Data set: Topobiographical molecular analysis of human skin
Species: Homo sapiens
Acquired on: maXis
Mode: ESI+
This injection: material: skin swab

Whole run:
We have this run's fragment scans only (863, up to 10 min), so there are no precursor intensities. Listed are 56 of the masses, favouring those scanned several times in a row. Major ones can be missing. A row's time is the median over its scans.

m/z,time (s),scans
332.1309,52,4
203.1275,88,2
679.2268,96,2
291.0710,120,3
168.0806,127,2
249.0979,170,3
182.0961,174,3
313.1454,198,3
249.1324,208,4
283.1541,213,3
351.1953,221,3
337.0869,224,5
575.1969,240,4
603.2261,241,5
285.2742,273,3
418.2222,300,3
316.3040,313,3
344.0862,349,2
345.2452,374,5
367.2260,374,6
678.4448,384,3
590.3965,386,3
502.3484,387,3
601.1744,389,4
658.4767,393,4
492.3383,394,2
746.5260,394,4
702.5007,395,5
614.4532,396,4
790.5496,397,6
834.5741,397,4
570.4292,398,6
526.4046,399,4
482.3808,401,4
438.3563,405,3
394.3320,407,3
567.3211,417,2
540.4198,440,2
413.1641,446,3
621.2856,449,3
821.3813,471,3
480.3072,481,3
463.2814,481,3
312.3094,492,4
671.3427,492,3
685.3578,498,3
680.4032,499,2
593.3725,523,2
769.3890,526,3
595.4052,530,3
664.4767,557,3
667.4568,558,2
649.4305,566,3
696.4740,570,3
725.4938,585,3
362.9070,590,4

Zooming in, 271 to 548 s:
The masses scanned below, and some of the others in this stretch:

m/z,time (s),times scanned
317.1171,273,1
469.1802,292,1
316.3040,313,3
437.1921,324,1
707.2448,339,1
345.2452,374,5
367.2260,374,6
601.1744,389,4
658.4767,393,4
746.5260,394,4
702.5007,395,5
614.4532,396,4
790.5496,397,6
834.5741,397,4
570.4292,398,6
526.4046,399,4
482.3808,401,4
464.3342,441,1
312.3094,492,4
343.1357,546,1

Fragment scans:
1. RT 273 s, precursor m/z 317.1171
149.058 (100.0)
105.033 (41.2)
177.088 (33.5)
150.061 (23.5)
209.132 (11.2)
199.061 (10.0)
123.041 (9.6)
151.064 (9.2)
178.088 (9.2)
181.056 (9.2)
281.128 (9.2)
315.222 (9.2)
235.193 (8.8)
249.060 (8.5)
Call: Tentative composition C19H18NaO3+. Another ion of the same compound would help confirm this.
Assigned peaks: m/z 209.132 C16H17+ (loss of C3HNaO3); m/z 123.041 C5H8NaO2+ (loss of C14H10O); m/z 105.033 C7H5O+

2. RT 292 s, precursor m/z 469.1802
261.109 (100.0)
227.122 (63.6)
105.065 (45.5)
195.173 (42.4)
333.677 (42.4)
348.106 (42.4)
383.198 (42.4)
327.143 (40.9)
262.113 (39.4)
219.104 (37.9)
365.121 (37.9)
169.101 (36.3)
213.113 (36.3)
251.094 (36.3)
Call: Tentative composition C24H30NaO8+. A better scan would help confirm this.

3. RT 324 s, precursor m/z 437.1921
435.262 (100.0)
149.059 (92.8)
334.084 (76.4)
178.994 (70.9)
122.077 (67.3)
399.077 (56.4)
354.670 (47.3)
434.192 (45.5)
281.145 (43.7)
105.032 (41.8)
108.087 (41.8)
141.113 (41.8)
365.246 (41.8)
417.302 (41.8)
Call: Tentative composition C24H30NaO6+. Another ion of the same compound would help confirm this.

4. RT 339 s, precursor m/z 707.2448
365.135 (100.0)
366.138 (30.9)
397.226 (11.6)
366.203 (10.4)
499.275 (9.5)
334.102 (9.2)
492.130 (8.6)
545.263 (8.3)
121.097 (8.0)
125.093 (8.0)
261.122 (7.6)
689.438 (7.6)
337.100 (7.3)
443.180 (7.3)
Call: Tentative composition C32H44NaO16+. A better scan would help confirm this.
Assigned peaks: m/z 261.122 C17H18NaO+; m/z 125.093 C6H14NaO+

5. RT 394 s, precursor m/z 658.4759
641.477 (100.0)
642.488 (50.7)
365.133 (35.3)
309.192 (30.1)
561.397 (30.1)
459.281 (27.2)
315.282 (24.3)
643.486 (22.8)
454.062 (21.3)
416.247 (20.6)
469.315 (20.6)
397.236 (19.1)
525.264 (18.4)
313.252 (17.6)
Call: Tentative composition C32H68NO12+. This spectrum alone may not be enough to confirm it.

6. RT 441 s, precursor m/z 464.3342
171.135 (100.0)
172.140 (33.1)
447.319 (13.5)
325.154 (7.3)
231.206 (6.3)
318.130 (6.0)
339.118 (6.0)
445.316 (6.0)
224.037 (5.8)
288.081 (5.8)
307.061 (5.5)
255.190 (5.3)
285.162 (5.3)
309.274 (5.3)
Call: Likely formula C25H47NO5 ([M+Na]+, ion C25H47NNaO5+). Another ion of the same compound would help confirm this.
Assigned peaks: m/z 285.162 C13H26NaO5+ (loss of C12H21N); m/z 255.190 C13H28NaO3+; m/z 171.135 C10H19O2+

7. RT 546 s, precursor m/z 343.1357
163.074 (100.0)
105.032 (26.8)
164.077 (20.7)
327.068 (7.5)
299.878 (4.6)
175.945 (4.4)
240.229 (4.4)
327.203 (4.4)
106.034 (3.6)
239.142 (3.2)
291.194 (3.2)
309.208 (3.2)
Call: Likely formula C16H22O8 ([M+H]+, ion C16H23O8+). A better scan would help confirm this.
Assigned peaks: m/z 163.074 C10H11O2+ (loss of C6H12O6); m/z 105.032 C7H5O+

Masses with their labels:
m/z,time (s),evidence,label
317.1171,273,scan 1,tentatively C19H18NaO3+
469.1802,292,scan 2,tentatively C24H30NaO8+
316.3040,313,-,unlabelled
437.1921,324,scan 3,tentatively C24H30NaO6+
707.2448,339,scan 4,tentatively C32H44NaO16+
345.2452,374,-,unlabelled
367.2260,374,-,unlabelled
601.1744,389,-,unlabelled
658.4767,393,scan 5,"tentatively C32H68NO12+, in a PEG-type series, so probably a contaminant"
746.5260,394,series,"probably an ethoxylated polymer, in a series 44.026 Da apart in neutral mass"
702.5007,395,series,"probably an ethoxylated polymer, in a series 44.026 Da apart in neutral mass"
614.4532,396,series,"probably an ethoxylated polymer, in a series 44.026 Da apart in neutral mass"
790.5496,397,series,"probably an ethoxylated polymer, in a series 44.026 Da apart in neutral mass"
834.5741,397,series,"probably an ethoxylated polymer, in a series 44.026 Da apart in neutral mass"
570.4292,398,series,"probably an ethoxylated polymer, in a series 44.026 Da apart in neutral mass"
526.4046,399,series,"probably an ethoxylated polymer, in a series 44.026 Da apart in neutral mass"
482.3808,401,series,"probably an ethoxylated polymer, in a series 44.026 Da apart in neutral mass"
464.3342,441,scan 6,probably C25H47NO5 [M+Na]+
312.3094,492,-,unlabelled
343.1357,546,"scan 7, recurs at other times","probably C16H22O8 [M+H]+ (perhaps background, or a peak's tail)"